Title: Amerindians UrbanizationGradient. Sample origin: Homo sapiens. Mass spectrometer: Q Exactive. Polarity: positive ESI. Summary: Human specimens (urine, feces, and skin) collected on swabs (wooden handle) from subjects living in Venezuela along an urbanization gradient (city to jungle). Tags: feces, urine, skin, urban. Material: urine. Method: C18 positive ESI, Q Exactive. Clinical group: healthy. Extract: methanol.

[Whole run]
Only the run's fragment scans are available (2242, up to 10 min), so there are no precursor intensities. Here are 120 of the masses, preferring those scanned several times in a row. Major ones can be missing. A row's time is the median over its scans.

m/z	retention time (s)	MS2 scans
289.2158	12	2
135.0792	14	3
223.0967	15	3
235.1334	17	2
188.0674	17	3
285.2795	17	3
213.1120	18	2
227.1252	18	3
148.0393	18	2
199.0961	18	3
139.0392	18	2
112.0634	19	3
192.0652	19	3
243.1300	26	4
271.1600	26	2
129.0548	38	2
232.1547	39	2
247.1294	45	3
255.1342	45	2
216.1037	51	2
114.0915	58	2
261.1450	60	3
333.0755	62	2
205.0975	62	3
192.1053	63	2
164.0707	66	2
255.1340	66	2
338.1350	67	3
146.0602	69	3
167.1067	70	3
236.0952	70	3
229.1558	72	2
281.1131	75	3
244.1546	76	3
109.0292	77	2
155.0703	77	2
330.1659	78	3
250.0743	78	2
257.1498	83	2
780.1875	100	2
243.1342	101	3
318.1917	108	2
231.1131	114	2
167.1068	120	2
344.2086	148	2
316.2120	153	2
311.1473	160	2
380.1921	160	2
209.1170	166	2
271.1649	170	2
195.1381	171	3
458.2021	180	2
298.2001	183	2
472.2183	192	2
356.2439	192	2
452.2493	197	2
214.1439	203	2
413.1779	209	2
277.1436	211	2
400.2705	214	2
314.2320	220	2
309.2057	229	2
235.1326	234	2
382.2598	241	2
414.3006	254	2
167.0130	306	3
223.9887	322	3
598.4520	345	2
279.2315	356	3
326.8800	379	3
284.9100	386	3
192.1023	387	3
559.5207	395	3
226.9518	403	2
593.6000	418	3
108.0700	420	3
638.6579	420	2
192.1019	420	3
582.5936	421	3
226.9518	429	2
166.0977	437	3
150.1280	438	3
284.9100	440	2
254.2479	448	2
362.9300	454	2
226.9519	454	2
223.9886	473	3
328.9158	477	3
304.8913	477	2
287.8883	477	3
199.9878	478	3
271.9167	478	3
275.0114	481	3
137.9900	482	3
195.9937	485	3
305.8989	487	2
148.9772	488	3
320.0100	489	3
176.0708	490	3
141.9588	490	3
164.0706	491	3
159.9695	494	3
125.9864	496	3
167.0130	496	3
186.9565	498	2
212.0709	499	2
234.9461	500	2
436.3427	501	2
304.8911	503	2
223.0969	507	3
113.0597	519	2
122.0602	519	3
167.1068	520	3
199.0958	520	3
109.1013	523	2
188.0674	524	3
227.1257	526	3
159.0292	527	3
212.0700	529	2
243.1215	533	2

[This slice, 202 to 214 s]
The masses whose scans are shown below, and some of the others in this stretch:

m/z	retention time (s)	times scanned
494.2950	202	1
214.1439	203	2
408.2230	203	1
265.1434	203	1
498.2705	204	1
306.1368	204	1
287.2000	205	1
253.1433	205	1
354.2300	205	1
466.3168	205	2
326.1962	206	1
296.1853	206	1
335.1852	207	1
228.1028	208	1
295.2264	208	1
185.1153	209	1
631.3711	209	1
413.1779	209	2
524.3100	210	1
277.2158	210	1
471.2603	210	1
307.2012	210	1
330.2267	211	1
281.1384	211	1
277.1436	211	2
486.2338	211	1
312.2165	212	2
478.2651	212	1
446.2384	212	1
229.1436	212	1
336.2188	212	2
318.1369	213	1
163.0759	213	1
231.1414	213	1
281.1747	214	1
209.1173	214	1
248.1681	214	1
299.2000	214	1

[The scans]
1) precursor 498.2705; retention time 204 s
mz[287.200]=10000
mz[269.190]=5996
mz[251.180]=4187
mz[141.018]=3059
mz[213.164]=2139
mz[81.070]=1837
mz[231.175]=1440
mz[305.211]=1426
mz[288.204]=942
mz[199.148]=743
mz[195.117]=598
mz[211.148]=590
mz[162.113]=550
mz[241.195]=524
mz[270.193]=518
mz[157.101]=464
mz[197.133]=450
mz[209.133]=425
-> Fragments: 287.200 C19H27O2+, 269.190 C19H25O+, 251.180 C19H23+, 213.164 C16H21+, 141.018 C6H5O4+, 81.070 C6H9+. C25H40NO9+; most likely C25H36O9 as [M+NH4]+. No structure assigned. (p = 0.93). Likely class: Steroids and steroid derivatives.
Structure candidates for C25H36O9 [M+NH4]+, most likely first:
- 11-Oxo-androsterone glucuronide, CC12CC(=O)C3C(CCC4CC(OC5OC(C(=O)O)C(O)C(O)C5O)CCC43C)C1CCC2=O: 10%
- something else: 90%

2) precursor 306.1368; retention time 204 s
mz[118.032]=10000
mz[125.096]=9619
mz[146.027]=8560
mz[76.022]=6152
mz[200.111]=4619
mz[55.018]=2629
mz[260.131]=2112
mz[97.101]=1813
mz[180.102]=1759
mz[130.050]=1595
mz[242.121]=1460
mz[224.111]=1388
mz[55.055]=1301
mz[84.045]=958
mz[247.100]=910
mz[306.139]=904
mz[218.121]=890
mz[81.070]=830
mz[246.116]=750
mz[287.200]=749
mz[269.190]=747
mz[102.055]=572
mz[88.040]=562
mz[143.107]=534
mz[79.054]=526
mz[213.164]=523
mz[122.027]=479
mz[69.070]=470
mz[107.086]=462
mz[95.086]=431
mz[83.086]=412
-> C13H24NO5S+; most likely C13H23NO5S as [M+H]+. No structure assigned. (p = 0.97) Likely class: Carboxylic acids and derivatives.

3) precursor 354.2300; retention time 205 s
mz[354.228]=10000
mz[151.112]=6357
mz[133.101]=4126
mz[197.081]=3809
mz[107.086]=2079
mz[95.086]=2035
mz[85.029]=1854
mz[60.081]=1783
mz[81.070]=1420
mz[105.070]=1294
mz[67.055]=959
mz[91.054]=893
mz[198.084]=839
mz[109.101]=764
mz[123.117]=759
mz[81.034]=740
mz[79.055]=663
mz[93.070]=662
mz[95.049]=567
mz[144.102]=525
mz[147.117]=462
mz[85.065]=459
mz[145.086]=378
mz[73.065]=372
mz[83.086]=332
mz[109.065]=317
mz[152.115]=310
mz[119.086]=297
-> C19H32NO5+; most likely C19H31NO5 as [M+H]+. No structure assigned. (p = 0.93). Likely class: Fatty Acyls.
Structure candidates for C19H31NO5 [M+H]+, most likely first:
- CCC=CCC1C(=O)CCC1CC(=O)OC(CC(=O)[O-])C[N+](C)(C)C (in silico): 18%
- something else: 82%

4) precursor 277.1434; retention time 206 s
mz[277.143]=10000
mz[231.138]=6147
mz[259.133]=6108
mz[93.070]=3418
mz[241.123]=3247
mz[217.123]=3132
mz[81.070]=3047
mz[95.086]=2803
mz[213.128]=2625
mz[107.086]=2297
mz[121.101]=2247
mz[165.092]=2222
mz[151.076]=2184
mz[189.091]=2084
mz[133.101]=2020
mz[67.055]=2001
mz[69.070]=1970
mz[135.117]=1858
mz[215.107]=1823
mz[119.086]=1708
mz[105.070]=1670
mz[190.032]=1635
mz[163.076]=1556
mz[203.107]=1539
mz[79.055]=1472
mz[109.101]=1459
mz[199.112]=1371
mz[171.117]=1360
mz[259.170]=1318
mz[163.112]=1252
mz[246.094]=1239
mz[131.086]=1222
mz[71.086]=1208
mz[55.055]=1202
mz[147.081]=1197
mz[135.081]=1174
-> The ion is C16H21O4+. (p = 0.99).
Structure candidates, most likely first:
- CC1=C(C)C(=O)C(CCC2(C)CCC(=O)O2)=C(C)C1=O as [M+H]+: 11%
- CC(=CCC1=C(C)C(=O)C(C)=C(C)C1=O)CCC(=O)O as [M+H]+: 7%
- Tocopheronic acid, CC1=C(C)C(=O)C(CCC(C)(O)CCC(=O)O)=C(C)C1=O as [M+H-H2O]+: 6%
- something else: 76%

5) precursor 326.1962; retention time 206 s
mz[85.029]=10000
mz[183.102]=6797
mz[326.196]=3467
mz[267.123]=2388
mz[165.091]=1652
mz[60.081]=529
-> Peaks explained: 183.102 C10H15O3+, 85.029 C4H5O2+. Fragments are those of a acylcarnitine. Mass fits CAR 10:3;O, C17H27NO5, as [M+H]+.

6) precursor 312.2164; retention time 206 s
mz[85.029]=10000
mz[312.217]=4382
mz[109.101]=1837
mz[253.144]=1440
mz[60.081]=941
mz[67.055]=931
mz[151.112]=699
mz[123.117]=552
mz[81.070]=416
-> Peaks explained: 253.144 C14H21O4+, 109.101 C8H13+, 85.029 C4H5O2+, 60.081 C3H10N+. CAR 10:2, C17H29NO4, [M+H]+; acylcarnitine by its class-specific fragments.

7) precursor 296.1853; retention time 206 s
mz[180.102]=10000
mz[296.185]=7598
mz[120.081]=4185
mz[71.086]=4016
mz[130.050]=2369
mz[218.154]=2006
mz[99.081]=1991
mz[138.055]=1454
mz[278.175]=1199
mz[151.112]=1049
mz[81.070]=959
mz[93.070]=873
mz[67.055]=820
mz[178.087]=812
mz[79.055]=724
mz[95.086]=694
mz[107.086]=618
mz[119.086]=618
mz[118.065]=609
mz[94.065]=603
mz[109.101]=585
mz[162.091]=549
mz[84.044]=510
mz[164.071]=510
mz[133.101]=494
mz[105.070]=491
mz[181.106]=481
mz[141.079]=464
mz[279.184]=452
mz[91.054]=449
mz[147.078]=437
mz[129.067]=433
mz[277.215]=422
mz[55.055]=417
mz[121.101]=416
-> Neutral losses: H2O to 278.175. Tentative composition C16H26NO4+. A better scan would help confirm this. (p = 0.70)

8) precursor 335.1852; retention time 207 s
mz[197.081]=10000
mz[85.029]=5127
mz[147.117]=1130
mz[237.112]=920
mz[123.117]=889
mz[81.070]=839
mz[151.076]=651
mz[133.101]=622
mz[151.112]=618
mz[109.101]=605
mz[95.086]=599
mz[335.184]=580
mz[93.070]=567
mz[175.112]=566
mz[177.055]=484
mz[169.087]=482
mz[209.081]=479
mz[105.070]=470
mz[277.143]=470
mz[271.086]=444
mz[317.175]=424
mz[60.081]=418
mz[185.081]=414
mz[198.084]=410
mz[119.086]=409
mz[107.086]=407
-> The ion is C19H27O5+. (p = 1.00)

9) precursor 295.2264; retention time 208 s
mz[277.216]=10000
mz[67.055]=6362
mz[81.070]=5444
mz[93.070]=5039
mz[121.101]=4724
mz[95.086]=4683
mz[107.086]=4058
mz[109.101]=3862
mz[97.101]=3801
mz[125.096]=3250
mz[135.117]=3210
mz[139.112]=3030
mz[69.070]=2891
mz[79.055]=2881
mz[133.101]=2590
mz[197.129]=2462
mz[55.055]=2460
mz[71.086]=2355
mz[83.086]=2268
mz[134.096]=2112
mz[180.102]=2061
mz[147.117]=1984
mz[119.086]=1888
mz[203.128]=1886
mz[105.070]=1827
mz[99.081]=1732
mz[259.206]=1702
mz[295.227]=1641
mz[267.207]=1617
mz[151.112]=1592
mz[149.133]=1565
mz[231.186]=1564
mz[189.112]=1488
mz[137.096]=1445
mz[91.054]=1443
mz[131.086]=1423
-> The ion is C18H31O3+. (p = 1.00)

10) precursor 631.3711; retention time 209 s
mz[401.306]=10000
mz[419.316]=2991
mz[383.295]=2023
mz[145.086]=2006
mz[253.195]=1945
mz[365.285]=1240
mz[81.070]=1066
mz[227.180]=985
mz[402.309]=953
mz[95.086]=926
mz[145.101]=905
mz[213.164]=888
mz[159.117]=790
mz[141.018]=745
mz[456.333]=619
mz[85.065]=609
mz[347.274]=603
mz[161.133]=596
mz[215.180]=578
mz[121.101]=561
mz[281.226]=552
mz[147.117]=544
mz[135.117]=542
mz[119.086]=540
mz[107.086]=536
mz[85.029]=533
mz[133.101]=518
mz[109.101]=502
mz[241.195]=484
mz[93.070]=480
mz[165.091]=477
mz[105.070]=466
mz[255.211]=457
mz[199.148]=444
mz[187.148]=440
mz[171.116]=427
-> C32H55O12+; most likely C32H54O12 as [M+H]+. No structure assigned. (p = 0.93) Likely class: Steroids and steroid derivatives.

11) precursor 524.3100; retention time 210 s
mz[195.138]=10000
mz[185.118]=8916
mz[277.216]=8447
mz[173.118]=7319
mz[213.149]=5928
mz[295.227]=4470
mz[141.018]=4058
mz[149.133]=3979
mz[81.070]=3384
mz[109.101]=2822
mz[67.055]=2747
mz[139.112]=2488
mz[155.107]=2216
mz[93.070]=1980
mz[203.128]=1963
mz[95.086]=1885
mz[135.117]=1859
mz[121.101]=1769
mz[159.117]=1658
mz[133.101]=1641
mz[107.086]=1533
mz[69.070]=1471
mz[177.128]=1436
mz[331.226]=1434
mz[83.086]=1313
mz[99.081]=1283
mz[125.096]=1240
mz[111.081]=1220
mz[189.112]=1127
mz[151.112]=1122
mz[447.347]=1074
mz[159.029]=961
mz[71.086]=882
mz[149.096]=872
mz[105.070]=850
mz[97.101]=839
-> Fragments: 195.138 C12H19O2+, 185.118 C10H17O3+. C24H46NO11+; most likely C24H42O11 as [M+NH4]+. No structure assigned. (p = 0.98) Likely class: Fatty Acyls.

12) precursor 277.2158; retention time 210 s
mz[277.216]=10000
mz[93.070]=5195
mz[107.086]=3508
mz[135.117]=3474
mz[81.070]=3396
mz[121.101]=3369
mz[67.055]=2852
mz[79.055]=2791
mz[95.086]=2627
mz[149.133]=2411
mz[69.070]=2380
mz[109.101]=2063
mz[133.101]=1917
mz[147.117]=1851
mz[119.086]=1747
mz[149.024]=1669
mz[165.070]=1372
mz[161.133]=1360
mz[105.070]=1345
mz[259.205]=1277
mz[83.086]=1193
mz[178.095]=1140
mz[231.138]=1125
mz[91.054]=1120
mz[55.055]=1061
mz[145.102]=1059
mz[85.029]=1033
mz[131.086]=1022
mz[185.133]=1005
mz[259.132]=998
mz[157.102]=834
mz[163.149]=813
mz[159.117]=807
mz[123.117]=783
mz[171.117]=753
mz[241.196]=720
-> The ion is C18H29O2+. (p = 1.00)

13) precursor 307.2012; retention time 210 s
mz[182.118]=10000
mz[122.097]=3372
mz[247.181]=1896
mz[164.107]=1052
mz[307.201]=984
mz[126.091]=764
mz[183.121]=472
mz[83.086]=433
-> Peaks explained: 247.181 C15H23N2O+, 182.118 C10H16NO2+, 122.097 C8H12N+. Tentative composition C17H27N2O3+. (p = 0.51)

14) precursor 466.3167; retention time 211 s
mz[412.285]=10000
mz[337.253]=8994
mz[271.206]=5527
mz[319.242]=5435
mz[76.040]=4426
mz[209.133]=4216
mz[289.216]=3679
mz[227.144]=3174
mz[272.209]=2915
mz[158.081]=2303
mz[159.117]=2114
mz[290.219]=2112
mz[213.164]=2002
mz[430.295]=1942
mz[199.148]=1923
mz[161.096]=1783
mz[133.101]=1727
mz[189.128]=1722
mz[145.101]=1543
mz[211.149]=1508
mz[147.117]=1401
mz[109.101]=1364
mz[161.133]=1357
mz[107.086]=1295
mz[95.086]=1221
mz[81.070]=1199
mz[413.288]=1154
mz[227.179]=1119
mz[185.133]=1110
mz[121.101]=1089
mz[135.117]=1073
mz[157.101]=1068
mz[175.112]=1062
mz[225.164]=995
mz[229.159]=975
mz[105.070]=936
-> C26H43NO6, [M+H]+: glycocholic acid or an isomer (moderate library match). C1CC2C3C(O)CC4CC(O)CCC4(C)C3CC(O)C2(C)C1C(C)CCC(=O)NCC(=O)O. Belongs to Steroids and steroid derivatives.

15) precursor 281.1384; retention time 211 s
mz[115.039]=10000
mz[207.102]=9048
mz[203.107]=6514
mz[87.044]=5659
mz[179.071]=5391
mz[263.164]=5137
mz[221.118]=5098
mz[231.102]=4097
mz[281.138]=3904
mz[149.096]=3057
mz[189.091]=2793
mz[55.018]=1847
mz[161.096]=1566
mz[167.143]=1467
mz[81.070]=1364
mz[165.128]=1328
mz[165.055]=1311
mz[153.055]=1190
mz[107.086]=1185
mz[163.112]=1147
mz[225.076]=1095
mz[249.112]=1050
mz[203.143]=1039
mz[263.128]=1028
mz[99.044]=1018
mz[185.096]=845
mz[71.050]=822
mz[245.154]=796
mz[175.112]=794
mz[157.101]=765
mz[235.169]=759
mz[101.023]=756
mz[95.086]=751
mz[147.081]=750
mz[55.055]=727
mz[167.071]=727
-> Peaks explained: 207.102 C12H15O3+, 203.107 C13H15O2+, 115.039 C5H7O3+, 87.044 C4H7O2+. The ion is C15H21O5+. (p = 0.99)

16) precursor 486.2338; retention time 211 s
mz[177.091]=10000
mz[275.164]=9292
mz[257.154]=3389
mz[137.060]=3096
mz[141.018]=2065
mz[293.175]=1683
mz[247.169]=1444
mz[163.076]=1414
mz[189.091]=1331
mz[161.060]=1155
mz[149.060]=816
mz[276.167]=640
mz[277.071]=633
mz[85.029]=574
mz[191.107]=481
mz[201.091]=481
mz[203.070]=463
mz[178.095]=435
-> Assigned product ions: 275.164 C17H23O3+, 257.154 C17H21O2+, 177.091 C11H13O2+. C23H36NO10+; most likely C23H32O10 as [M+NH4]+. No structure assigned. (p = 0.98)

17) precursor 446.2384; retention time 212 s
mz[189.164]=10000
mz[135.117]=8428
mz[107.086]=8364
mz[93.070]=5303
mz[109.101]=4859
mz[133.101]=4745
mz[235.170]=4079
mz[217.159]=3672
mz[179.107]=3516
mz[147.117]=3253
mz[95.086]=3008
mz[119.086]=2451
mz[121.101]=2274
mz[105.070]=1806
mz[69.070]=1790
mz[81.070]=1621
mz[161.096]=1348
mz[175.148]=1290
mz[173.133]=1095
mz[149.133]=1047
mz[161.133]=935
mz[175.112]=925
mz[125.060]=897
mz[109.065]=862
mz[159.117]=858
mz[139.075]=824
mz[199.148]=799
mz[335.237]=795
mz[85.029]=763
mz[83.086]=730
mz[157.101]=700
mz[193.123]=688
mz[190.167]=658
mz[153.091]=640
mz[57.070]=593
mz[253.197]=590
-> C21H36NO9+; most likely C21H32O9 as [M+NH4]+. No structure assigned. (p = 0.97) Likely class: Prenol lipids.

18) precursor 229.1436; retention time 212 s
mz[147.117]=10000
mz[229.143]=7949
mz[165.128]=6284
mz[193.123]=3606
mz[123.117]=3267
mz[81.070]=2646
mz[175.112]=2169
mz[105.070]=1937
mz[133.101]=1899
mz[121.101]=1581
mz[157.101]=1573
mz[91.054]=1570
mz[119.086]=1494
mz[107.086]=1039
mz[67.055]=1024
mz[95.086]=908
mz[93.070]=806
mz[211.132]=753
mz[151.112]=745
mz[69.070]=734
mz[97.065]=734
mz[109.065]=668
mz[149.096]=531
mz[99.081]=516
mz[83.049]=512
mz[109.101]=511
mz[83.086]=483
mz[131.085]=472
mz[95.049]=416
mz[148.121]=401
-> Assigned product ions: 193.123 C12H17O2+, 175.112 C12H15O+, 165.128 C11H17O+, 147.117 C11H15+, 123.117 C9H15+, 81.070 C6H9+. Tentative: FA 12:2;O2 (C12H20O4, [M+H]+). (fatty acid)

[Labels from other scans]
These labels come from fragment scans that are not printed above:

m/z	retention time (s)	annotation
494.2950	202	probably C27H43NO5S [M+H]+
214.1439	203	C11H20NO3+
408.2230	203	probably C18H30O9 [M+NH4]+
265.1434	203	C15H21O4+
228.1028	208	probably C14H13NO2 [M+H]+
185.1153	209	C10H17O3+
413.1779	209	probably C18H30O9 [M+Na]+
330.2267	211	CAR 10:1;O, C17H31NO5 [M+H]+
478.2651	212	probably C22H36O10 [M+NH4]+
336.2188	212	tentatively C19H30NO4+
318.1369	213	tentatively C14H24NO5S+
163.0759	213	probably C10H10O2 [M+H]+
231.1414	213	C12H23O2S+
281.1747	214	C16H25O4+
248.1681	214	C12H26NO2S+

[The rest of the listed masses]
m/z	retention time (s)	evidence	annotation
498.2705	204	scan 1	probably C25H36O9 [M+NH4]+
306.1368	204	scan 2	probably C13H23NO5S [M+H]+
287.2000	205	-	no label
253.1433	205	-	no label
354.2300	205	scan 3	probably C19H31NO5 [M+H]+
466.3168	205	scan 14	tentatively glycocholic acid or an isomer, C26H43NO6 [M+H]+
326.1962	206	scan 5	CAR 10:3;O, C17H27NO5 [M+H]+
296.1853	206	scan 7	tentatively C16H26NO4+
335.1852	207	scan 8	C19H27O5+
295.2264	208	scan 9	C18H31O3+
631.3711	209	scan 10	probably C32H54O12 [M+H]+
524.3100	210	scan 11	probably C24H42O11 [M+NH4]+
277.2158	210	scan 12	C18H29O2+
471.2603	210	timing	probably [M+H-2H2O]+ of the molecule that gives 524.3100 (C24H42O11)
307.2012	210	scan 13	tentatively C17H27N2O3+
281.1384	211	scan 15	C15H21O5+
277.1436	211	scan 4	C16H21O4+
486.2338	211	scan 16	probably C23H32O10 [M+NH4]+
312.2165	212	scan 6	CAR 10:2, C17H29NO4 [M+H]+
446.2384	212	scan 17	probably C21H32O9 [M+NH4]+
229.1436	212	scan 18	tentatively FA 12:2;O2 or an isomer, C12H20O4 [M+H]+
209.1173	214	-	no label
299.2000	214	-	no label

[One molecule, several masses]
- At 210 s, 2 masses probably come from one molecule, C24H42O11: 524.3100 [M+NH4]+ and 471.2603 [M+H-2H2O]+.